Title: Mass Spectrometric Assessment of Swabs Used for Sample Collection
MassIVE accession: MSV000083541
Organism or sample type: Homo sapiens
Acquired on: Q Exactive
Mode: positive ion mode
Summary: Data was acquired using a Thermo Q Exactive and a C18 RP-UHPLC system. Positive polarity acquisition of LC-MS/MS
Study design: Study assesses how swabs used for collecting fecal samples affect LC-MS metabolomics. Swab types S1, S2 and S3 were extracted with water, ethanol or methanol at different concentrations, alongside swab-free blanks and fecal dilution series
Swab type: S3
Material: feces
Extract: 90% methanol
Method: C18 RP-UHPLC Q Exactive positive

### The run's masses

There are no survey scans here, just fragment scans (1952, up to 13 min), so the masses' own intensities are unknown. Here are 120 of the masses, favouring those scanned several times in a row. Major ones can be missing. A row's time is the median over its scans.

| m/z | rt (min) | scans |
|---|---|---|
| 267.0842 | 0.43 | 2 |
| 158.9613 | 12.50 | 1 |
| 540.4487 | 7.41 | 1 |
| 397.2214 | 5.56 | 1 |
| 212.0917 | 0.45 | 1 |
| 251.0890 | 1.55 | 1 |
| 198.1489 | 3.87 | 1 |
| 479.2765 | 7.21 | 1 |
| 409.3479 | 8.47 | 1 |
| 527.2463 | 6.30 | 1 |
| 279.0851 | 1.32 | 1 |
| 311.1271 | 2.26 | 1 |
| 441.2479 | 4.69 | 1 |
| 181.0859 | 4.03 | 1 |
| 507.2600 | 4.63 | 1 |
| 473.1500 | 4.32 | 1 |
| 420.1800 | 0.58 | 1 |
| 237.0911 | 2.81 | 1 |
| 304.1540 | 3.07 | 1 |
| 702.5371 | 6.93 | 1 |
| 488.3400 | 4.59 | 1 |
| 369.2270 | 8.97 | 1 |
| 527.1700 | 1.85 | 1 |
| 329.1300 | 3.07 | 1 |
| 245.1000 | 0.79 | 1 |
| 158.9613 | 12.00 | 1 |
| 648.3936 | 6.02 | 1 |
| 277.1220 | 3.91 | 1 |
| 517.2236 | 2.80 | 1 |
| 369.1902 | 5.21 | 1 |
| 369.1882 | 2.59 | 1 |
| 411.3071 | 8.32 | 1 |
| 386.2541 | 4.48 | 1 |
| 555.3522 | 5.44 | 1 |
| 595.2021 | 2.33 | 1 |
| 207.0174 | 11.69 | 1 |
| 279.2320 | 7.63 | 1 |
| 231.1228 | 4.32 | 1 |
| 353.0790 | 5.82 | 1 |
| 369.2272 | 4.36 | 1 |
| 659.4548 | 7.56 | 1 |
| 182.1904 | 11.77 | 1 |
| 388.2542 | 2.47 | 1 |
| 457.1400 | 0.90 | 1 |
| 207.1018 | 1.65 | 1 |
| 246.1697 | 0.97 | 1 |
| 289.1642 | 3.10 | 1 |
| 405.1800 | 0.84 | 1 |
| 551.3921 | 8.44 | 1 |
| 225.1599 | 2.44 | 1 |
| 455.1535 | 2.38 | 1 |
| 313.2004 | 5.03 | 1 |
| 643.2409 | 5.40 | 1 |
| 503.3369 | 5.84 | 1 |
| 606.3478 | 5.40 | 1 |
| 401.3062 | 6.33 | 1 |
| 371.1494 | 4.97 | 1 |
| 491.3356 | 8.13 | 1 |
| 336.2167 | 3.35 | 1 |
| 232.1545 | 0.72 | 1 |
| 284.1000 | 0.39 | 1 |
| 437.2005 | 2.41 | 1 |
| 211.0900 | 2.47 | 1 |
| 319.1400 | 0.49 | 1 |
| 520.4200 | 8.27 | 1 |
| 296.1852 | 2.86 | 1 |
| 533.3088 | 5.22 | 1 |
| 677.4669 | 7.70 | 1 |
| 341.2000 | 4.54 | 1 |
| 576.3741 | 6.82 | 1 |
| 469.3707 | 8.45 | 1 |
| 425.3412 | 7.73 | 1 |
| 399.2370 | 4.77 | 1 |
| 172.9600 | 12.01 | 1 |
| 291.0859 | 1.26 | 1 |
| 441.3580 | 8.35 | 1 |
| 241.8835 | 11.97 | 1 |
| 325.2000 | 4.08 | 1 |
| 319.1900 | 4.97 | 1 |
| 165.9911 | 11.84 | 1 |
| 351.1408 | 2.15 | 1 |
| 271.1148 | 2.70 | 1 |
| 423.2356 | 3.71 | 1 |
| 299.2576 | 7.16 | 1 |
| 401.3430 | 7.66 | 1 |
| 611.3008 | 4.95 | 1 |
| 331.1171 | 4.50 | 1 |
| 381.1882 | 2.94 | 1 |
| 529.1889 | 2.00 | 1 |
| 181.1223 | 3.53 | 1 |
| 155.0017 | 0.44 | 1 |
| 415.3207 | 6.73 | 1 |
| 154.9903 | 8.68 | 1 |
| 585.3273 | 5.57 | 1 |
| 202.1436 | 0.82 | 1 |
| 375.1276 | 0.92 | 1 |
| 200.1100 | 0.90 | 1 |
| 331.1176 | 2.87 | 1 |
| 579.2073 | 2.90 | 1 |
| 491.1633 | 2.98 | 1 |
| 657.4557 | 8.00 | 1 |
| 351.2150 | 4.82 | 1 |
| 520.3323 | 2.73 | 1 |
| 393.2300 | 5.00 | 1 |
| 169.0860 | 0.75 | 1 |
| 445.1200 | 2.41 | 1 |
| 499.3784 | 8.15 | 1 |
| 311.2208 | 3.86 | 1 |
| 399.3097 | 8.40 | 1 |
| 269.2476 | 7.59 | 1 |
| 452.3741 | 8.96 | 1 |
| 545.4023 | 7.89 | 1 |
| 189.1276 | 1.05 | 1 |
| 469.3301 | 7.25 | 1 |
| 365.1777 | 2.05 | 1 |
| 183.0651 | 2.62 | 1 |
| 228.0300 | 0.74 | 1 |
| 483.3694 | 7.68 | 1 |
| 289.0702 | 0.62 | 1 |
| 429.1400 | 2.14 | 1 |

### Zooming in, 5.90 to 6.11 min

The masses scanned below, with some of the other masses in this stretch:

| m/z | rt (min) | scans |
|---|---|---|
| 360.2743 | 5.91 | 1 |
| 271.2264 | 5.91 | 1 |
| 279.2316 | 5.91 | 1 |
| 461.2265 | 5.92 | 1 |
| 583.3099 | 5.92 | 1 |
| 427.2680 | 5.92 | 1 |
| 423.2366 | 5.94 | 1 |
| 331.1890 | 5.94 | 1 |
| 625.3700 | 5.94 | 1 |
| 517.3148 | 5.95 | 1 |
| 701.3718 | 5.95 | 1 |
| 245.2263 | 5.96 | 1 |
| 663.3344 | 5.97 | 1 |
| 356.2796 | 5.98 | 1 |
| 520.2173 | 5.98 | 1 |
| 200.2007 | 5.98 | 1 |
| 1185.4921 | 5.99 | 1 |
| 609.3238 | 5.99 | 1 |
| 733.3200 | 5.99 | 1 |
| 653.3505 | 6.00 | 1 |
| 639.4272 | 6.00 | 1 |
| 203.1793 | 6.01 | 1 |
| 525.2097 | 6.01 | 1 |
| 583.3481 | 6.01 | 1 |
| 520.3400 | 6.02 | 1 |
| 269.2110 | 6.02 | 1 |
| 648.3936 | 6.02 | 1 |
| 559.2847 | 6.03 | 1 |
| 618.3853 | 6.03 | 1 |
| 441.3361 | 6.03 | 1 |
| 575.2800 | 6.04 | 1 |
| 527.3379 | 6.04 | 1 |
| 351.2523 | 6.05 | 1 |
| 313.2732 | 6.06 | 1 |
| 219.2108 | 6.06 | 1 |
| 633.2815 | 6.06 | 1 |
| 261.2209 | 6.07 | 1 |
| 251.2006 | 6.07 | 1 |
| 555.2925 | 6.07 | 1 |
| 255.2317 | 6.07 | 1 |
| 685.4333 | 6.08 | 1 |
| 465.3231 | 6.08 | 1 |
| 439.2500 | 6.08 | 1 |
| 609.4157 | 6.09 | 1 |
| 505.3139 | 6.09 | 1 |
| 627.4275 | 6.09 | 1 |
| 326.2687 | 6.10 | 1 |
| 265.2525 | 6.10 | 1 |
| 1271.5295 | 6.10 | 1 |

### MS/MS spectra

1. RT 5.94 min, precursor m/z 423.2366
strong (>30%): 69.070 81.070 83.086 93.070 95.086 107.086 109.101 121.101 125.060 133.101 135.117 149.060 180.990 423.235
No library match. Formula candidates: C23H35O7+, score 0.49. Small ions: 135.117 C10H15+, 125.060 C7H9O2+, 109.101 C8H13+, 107.086 C8H11+, 95.086 C7H11+, 93.070 C7H9+, 83.086 C6H11+, 81.070 C6H9+, 69.070 C5H9+.

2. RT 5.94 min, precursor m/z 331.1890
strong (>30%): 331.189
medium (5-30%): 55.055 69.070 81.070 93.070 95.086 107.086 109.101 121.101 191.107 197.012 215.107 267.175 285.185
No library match. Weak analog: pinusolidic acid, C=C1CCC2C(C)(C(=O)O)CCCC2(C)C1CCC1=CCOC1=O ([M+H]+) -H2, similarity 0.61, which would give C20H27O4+. Formula candidates: C20H27O4+, score 0.86. If right, neutral C20H26O4, [M+H]+. Assuming C20H27O4+: peaks explained: 285.185 C19H25O2+, 267.175 C19H23O+, 215.107 C14H15O2+, 191.107 C12H15O2+, 109.101 C8H13+, 107.086 C8H11+, 95.086 C7H11+, 93.070 C7H9+, 81.070 C6H9+, 69.070 C5H9+, 55.055 C4H7+. Neutral losses: CH2O2 to 285.185.

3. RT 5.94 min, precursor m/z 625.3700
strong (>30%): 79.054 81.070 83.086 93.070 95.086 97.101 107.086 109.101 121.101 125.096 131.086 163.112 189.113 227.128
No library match. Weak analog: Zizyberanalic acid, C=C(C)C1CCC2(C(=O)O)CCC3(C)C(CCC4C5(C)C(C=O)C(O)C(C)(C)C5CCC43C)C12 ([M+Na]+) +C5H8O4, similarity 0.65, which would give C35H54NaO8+. Formula candidates: C32H53N2O10+, score 0.24; C30H58O11P+, score 0.22; C35H54NaO8+, score 0.09. Small ions: 163.112 C11H15O+, 131.086 C10H11+, 109.101 C8H13+, 107.086 C8H11+, 97.101 C7H13+, 95.086 C7H11+, 93.070 C7H9+, 83.086 C6H11+, 81.070 C6H9+, 79.054 C6H7+.

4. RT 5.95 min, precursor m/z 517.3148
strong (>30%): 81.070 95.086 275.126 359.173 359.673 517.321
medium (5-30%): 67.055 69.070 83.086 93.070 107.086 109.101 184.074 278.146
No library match. No formula scored well. Small ions: 109.101 C8H13+, 107.086 C8H11+, 95.086 C7H11+, 93.070 C7H9+, 83.086 C6H11+, 81.070 C6H9+, 69.070 C5H9+, 67.055 C5H7+.

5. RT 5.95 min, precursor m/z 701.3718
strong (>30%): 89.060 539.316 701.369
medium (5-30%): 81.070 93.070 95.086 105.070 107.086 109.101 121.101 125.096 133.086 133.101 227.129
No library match. Formula candidates: C30H57N2O16+, score 0.22. Small ions: 109.101 C8H13+, 107.086 C8H11+, 105.070 C8H9+, 95.086 C7H11+, 93.070 C7H9+, 89.060 C4H9O2+, 81.070 C6H9+. Often a marker: 89.060 (polyethylene glycol unit); isomers are possible.

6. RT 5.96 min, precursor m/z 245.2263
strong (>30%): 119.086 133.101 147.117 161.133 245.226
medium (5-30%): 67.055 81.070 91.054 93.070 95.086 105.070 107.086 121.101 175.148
Composition C18H29+; not identified further.
Annotated peaks:
- 67.055 C5H7+
- 81.070 C6H9+
- 91.054 C7H7+
- 93.070 C7H9+
- 95.086 C7H11+
- 105.070 C8H9+
- 107.086 C8H11+
- 119.086 C9H11+
- 147.117 C11H15+
- 161.133 C12H17+
- 175.148 C13H19+
- 245.226 C18H29+ precursor

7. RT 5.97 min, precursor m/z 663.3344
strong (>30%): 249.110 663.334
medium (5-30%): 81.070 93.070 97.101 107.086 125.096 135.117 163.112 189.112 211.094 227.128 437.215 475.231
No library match. Formula candidates: C33H52NaO12+, score 0.32. Small ions: 163.112 C11H15O+, 135.117 C10H15+, 107.086 C8H11+, 97.101 C7H13+, 93.070 C7H9+, 81.070 C6H9+.

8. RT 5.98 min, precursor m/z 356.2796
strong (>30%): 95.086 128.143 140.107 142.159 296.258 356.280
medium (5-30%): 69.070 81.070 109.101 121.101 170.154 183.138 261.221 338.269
Ion C20H38NO4+, likely [M+H]+ of C20H37NO4; structure open.
Annotated peaks:
- 69.070 C5H9+
- 81.070 C6H9+
- 95.086 C7H11+
- 109.101 C8H13+
- 128.143 C8H18N+
- 140.107 C8H14NO+
- 142.159 C9H20N+
- 170.154 C10H20NO+
- 183.138 C11H19O2+
- 261.221 C18H29O+
- 296.258 C18H34NO2+
- 338.269 C20H36NO3+
- 356.280 C20H38NO4+ precursor

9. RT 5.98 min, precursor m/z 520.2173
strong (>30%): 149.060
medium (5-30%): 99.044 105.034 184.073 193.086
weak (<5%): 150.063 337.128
Ion C26H34NO10+, likely [M+NH4]+ of C26H30O10; structure open.
Structure candidates for C26H30O10 [M+NH4]+, most likely first:
- O=C(CCC(=O)OCCOCCOC(=O)c1ccccc1)OCCOCCOC(=O)c1ccccc1 (in silico) 0.23
- something else 0.77
Annotated peaks:
- 99.044 C5H7O2+
- 105.034 C7H5O+
- 149.060 C9H9O2+
- 193.086 C11H13O3+

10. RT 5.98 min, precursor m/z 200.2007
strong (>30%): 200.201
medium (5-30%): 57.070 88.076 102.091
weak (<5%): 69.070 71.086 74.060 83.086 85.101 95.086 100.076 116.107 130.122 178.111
Likely Dodecanamide, CCCCCCCCCCCC(N)=O or a close isomer (C12H25NO, [M+H]+). Likely class: Fatty Acyls.
Annotated peaks:
- 57.070 C4H9+
- 69.070 C5H9+
- 71.086 C5H11+
- 74.060 C3H8NO+
- 83.086 C6H11+
- 85.101 C6H13+
- 88.076 C4H10NO+
- 95.086 C7H11+
- 100.076 C5H10NO+
- 102.091 C5H12NO+
- 116.107 C6H14NO+
- 130.122 C7H16NO+
- 200.201 C12H26NO+ precursor

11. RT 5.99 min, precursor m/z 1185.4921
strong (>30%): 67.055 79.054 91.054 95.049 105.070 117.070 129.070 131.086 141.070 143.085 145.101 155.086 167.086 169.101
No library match. No formula scored well. Small ions: 169.101 C13H13+, 155.086 C12H11+, 145.101 C11H13+, 143.085 C11H11+, 141.070 C11H9+, 131.086 C10H11+, 129.070 C10H9+, 117.070 C9H9+, 105.070 C8H9+, 95.049 C6H7O+, 91.054 C7H7+, 79.054 C6H7+, 67.055 C5H7+. Often a marker: 91.054 (benzyl or tropylium); isomers are possible.

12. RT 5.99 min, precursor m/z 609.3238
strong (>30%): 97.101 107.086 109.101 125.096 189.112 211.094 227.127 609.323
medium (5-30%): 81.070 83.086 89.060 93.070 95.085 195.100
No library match. Formula candidates: C30H50NaO11+, score 0.21. Small ions: 109.101 C8H13+, 107.086 C8H11+, 97.101 C7H13+, 95.085 C7H11+, 93.070 C7H9+, 89.060 C4H9O2+, 83.086 C6H11+, 81.070 C6H9+. Often a marker: 89.060 (polyethylene glycol unit); isomers are possible.

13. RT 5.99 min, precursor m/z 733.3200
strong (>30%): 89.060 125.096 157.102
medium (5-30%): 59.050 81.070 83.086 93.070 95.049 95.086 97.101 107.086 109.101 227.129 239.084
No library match. Formula candidates: C39H50NaO12+, score 0.08. Small ions: 157.102 C12H13+, 109.101 C8H13+, 107.086 C8H11+, 97.101 C7H13+, 95.086 C7H11+, 95.049 C6H7O+, 93.070 C7H9+, 89.060 C4H9O2+, 83.086 C6H11+, 81.070 C6H9+, 59.050 C3H7O+. Often a marker: 89.060 (polyethylene glycol unit); isomers are possible.

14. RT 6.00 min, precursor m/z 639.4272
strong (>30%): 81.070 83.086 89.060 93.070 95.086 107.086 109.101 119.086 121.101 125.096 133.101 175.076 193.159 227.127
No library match. No formula scored well. Small ions: 119.086 C9H11+, 109.101 C8H13+, 107.086 C8H11+, 95.086 C7H11+, 93.070 C7H9+, 89.060 C4H9O2+, 83.086 C6H11+, 81.070 C6H9+. Often a marker: 89.060 (polyethylene glycol unit); isomers are possible.

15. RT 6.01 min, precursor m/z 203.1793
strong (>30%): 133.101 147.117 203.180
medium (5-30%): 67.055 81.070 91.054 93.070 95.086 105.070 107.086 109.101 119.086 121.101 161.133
Composition C15H23+; not identified further.
Annotated peaks:
- 67.055 C5H7+
- 81.070 C6H9+
- 91.054 C7H7+
- 93.070 C7H9+
- 95.086 C7H11+
- 105.070 C8H9+
- 107.086 C8H11+
- 109.101 C8H13+
- 119.086 C9H11+
- 147.117 C11H15+
- 161.133 C12H17+
- 203.180 C15H23+ precursor

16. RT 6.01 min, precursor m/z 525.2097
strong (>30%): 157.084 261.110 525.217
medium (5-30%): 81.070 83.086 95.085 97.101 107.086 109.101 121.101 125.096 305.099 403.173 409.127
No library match. Formula candidates: C27H34NaO9+, score 0.32. Small ions: 109.101 C8H13+, 107.086 C8H11+, 97.101 C7H13+, 95.085 C7H11+, 83.086 C6H11+, 81.070 C6H9+.

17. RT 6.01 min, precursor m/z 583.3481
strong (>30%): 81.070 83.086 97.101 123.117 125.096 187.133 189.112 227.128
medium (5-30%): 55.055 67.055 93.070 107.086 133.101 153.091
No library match. Formula candidates: C31H51O10+, score 0.81. Assuming C31H51O10+: peaks explained: 227.128 C12H19O4+, 189.112 C9H17O4+, 187.133 C10H19O3+, 153.091 C9H13O2+, 123.117 C9H15+, 107.086 C8H11+, 97.101 C7H13+, 93.070 C7H9+, 83.086 C6H11+, 81.070 C6H9+, 67.055 C5H7+, 55.055 C4H7+.

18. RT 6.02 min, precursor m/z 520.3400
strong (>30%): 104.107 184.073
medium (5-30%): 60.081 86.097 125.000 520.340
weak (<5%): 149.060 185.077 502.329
Lipid: LPC 18:2 (C26H50NO7P, [M+H]+). The chain is known only by its carbons and double bonds.
Annotated peaks:
- 60.081 C3H10N+
- 86.097 C5H12N+
- 104.107 C5H14NO+
- 125.000 C2H6O4P+
- 184.073 C5H15NO4P+
- 520.340 C26H51NO7P+ precursor

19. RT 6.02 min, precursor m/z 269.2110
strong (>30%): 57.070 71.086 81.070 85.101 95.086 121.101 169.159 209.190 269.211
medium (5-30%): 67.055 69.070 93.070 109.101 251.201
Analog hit: 8-hydroxy-8-(3-octyloxiran-2-yl)octanoic acid | CCCCCCCCC1OC1C(O)CCCCCCC(=O)O | [M+H-H2O]+ | delta -28.0313 | -C2H4. That gives C16H29O3+. Treat the relationship as a lead only.
Annotated peaks:
- 57.070 C4H9+
- 67.055 C5H7+
- 69.070 C5H9+
- 71.086 C5H11+
- 81.070 C6H9+
- 85.101 C6H13+
- 93.070 C7H9+
- 95.086 C7H11+
- 109.101 C8H13+
- 251.201 C16H27O2+
- 269.211 C16H29O3+ precursor

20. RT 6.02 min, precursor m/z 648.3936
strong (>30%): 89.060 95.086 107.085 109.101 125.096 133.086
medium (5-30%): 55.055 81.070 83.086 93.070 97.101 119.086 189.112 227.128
Tentative composition C32H58NO12+. Another ion of the same compound would help confirm this.
Annotated peaks:
- 55.055 C4H7+
- 81.070 C6H9+
- 83.086 C6H11+
- 89.060 C4H9O2+
- 93.070 C7H9+
- 95.086 C7H11+
- 97.101 C7H13+
- 107.085 C8H11+
- 109.101 C8H13+
- 119.086 C9H11+
- 189.112 C9H17O4+
- 227.128 C12H19O4+

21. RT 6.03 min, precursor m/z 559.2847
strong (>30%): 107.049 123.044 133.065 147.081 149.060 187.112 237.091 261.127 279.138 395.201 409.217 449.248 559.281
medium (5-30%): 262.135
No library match. Formula candidates: C38H39O4+, score 0.52. If right, neutral C38H38O4, [M+H]+. Assuming C38H39O4+: fragments: 449.248 C32H33O2+, 409.217 C29H29O2+, 395.201 C28H27O2+, 279.138 C19H19O2+, 261.127 C19H17O+, 237.091 C16H13O2+, 187.112 C13H15O+, 149.060 C9H9O2+, 147.081 C10H11O+, 133.065 C9H9O+, 123.044 C7H7O2+, 107.049 C7H7O+.

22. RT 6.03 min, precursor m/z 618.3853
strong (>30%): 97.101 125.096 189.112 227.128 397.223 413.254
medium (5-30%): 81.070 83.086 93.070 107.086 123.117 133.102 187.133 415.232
Tentative composition C31H56NO11+.
Annotated peaks:
- 81.070 C6H9+
- 83.086 C6H11+
- 93.070 C7H9+
- 97.101 C7H13+
- 107.086 C8H11+
- 123.117 C9H15+
- 187.133 C10H19O3+
- 189.112 C9H17O4+
- 227.128 C12H19O4+
- 397.223 C21H33O7+
- 413.254 C22H37O7+
- 415.232 C21H35O8+

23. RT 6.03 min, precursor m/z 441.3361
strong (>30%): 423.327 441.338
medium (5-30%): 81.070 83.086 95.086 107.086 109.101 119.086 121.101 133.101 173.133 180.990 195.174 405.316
Composition C29H45O3+; not identified further.
Annotated peaks:
- 81.070 C6H9+
- 83.086 C6H11+
- 95.086 C7H11+
- 107.086 C8H11+
- 109.101 C8H13+
- 119.086 C9H11+
- 173.133 C13H17+
- 195.174 C13H23O+
- 405.316 C29H41O+
- 423.327 C29H43O2+
- 441.338 C29H45O3+ precursor

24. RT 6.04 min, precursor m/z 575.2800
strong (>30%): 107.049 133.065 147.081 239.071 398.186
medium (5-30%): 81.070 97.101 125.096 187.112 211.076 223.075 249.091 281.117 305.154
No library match. Formula candidates: C38H39O5+, score 0.48; C26H43N2O12+, score 0.32. Small ions: 107.049 C7H7O+, 97.101 C7H13+, 81.070 C6H9+.

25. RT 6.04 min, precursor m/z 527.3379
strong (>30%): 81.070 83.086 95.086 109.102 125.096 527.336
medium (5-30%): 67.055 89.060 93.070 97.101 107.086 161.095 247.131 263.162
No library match. No formula scored well. Small ions: 109.102 C8H13+, 107.086 C8H11+, 97.101 C7H13+, 95.086 C7H11+, 93.070 C7H9+, 89.060 C4H9O2+, 83.086 C6H11+, 81.070 C6H9+, 67.055 C5H7+. Often a marker: 89.060 (polyethylene glycol unit); isomers are possible.

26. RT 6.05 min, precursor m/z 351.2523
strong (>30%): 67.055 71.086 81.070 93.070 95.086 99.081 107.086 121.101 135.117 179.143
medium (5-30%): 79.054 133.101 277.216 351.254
Composition C21H35O4+; not identified further.
Annotated peaks:
- 67.055 C5H7+
- 71.086 C5H11+
- 79.054 C6H7+
- 81.070 C6H9+
- 93.070 C7H9+
- 95.086 C7H11+
- 99.081 C6H11O+
- 107.086 C8H11+
- 135.117 C10H15+
- 179.143 C12H19O+
- 277.216 C18H29O2+
- 351.254 C21H35O4+ precursor

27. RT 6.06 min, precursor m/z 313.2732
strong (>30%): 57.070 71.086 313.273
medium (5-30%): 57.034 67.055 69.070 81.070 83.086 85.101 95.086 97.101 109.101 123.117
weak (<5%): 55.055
Composition C19H37O3+; not identified further. Likely class: Glycerolipids.
Annotated peaks:
- 55.055 C4H7+
- 57.034 C3H5O+
- 57.070 C4H9+
- 67.055 C5H7+
- 69.070 C5H9+
- 71.086 C5H11+
- 81.070 C6H9+
- 83.086 C6H11+
- 85.101 C6H13+
- 95.086 C7H11+
- 97.101 C7H13+
- 109.101 C8H13+
- 123.117 C9H15+
- 313.273 C19H37O3+ precursor

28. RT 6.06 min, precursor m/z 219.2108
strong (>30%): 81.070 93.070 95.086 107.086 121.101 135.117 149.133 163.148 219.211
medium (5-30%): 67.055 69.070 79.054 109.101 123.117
Composition C16H27+; not identified further.
Annotated peaks:
- 67.055 C5H7+
- 69.070 C5H9+
- 79.054 C6H7+
- 81.070 C6H9+
- 93.070 C7H9+
- 95.086 C7H11+
- 107.086 C8H11+
- 109.101 C8H13+
- 123.117 C9H15+
- 135.117 C10H15+
- 149.133 C11H17+
- 163.148 C12H19+
- 219.211 C16H27+ precursor

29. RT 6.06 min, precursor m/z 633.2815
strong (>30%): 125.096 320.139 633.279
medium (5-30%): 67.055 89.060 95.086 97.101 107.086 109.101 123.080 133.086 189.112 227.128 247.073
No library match. Formula candidates: C33H46O10P+, score 0.19. Small ions: 123.080 C8H11O+, 109.101 C8H13+, 107.086 C8H11+, 97.101 C7H13+, 95.086 C7H11+, 89.060 C4H9O2+, 67.055 C5H7+. Often a marker: 89.060 (polyethylene glycol unit); isomers are possible.

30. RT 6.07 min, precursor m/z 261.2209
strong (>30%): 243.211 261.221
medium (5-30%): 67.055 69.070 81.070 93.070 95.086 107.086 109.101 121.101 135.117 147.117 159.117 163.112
Composition C18H29O+; not identified further.
Annotated peaks:
- 67.055 C5H7+
- 69.070 C5H9+
- 81.070 C6H9+
- 93.070 C7H9+
- 95.086 C7H11+
- 107.086 C8H11+
- 109.101 C8H13+
- 135.117 C10H15+
- 147.117 C11H15+
- 159.117 C12H15+
- 163.112 C11H15O+
- 243.211 C18H27+
- 261.221 C18H29O+ precursor

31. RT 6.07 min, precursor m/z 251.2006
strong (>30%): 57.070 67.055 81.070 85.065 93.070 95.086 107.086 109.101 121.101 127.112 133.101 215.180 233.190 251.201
Composition C16H27O2+; not identified further.
Annotated peaks:
- 57.070 C4H9+
- 67.055 C5H7+
- 81.070 C6H9+
- 85.065 C5H9O+
- 93.070 C7H9+
- 95.086 C7H11+
- 107.086 C8H11+
- 109.101 C8H13+
- 127.112 C8H15O+
- 215.180 C16H23+
- 233.190 C16H25O+
- 251.201 C16H27O2+ precursor

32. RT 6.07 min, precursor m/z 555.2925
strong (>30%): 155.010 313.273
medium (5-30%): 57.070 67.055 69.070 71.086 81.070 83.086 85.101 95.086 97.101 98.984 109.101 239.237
Likely the lipid LPI 16:0 (C25H49O12P, [M+H-H2O]+).
Annotated peaks:
- 57.070 C4H9+
- 67.055 C5H7+
- 69.070 C5H9+
- 71.086 C5H11+
- 81.070 C6H9+
- 83.086 C6H11+
- 85.101 C6H13+
- 95.086 C7H11+
- 97.101 C7H13+
- 98.984 H4O4P+
- 109.101 C8H13+
- 155.010 C3H8O5P+
- 239.237 C16H31O+
- 313.273 C19H37O3+

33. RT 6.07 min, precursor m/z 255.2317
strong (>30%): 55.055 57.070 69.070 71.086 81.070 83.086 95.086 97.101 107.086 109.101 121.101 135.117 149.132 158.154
Composition C16H31O2+; not identified further. Likely class: Fatty Acyls.
Annotated peaks:
- 55.055 C4H7+
- 57.070 C4H9+
- 69.070 C5H9+
- 71.086 C5H11+
- 81.070 C6H9+
- 83.086 C6H11+
- 95.086 C7H11+
- 97.101 C7H13+
- 107.086 C8H11+
- 109.101 C8H13+
- 135.117 C10H15+

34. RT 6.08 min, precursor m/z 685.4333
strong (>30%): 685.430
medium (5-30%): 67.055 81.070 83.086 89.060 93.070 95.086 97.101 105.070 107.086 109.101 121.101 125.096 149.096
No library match. Formula candidates: C40H61O9+, score 0.10. Small ions: 149.096 C10H13O+, 109.101 C8H13+, 107.086 C8H11+, 105.070 C8H9+, 97.101 C7H13+, 95.086 C7H11+, 93.070 C7H9+, 89.060 C4H9O2+, 83.086 C6H11+, 81.070 C6H9+, 67.055 C5H7+. Often a marker: 89.060 (polyethylene glycol unit); isomers are possible.

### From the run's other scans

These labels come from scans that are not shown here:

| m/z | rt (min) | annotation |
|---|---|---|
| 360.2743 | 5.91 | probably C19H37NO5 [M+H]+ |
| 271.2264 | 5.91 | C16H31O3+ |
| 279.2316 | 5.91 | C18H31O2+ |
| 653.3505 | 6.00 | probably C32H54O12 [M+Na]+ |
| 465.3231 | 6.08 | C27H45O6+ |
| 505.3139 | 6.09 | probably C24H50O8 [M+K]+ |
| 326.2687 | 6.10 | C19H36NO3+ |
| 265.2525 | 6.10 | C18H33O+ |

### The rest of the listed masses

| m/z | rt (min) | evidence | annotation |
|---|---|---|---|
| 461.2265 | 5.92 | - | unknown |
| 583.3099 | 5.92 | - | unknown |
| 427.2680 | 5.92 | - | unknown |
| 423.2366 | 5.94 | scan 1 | unknown |
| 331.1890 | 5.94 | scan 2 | unknown |
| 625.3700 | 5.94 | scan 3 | unknown |
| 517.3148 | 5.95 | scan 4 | unknown |
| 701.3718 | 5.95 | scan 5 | unknown |
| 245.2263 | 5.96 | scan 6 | C18H29+ |
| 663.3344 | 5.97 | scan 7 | unknown |
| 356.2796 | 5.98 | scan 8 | probably C20H37NO4 [M+H]+ |
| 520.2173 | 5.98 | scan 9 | probably C26H30O10 [M+NH4]+ |
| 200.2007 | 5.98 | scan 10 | likely Dodecanamide or an isomer, C12H25NO [M+H]+, usually a lab contaminant |
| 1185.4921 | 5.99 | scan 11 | unknown |
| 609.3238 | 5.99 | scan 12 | unknown |
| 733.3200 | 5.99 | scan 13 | unknown |
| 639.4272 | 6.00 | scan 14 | unknown |
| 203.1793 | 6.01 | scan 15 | C15H23+ |
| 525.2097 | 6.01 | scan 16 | unknown |
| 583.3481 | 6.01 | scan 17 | unknown |
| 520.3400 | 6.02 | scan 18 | LPC 18:2, C26H50NO7P [M+H]+ |
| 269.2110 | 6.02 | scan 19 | C16H29O3+ |
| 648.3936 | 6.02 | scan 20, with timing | probably [M+NH4]+ of the molecule that gives 653.3505 (C32H54O12) |
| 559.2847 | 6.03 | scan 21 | unknown |
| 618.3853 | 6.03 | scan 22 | tentatively C31H56NO11+ |
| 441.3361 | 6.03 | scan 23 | C29H45O3+ |
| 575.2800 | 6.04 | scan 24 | unknown |
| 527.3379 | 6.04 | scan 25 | unknown |
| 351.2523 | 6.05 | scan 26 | C21H35O4+ |
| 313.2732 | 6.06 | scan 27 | C19H37O3+ |
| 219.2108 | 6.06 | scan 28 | C16H27+ |
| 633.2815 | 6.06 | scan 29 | unknown |
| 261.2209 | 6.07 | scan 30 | C18H29O+ |
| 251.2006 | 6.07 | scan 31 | C16H27O2+ |
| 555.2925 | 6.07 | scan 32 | likely LPI 16:0, C25H49O12P [M+H-H2O]+ |
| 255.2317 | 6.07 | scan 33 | C16H31O2+ |
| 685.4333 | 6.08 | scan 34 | unknown |
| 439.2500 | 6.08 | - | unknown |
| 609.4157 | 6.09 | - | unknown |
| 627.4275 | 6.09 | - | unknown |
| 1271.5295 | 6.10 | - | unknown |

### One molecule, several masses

- At 6.00 min, 2 masses probably come from one molecule, C32H54O12: 653.3505 [M+Na]+ and 648.3936 [M+NH4]+.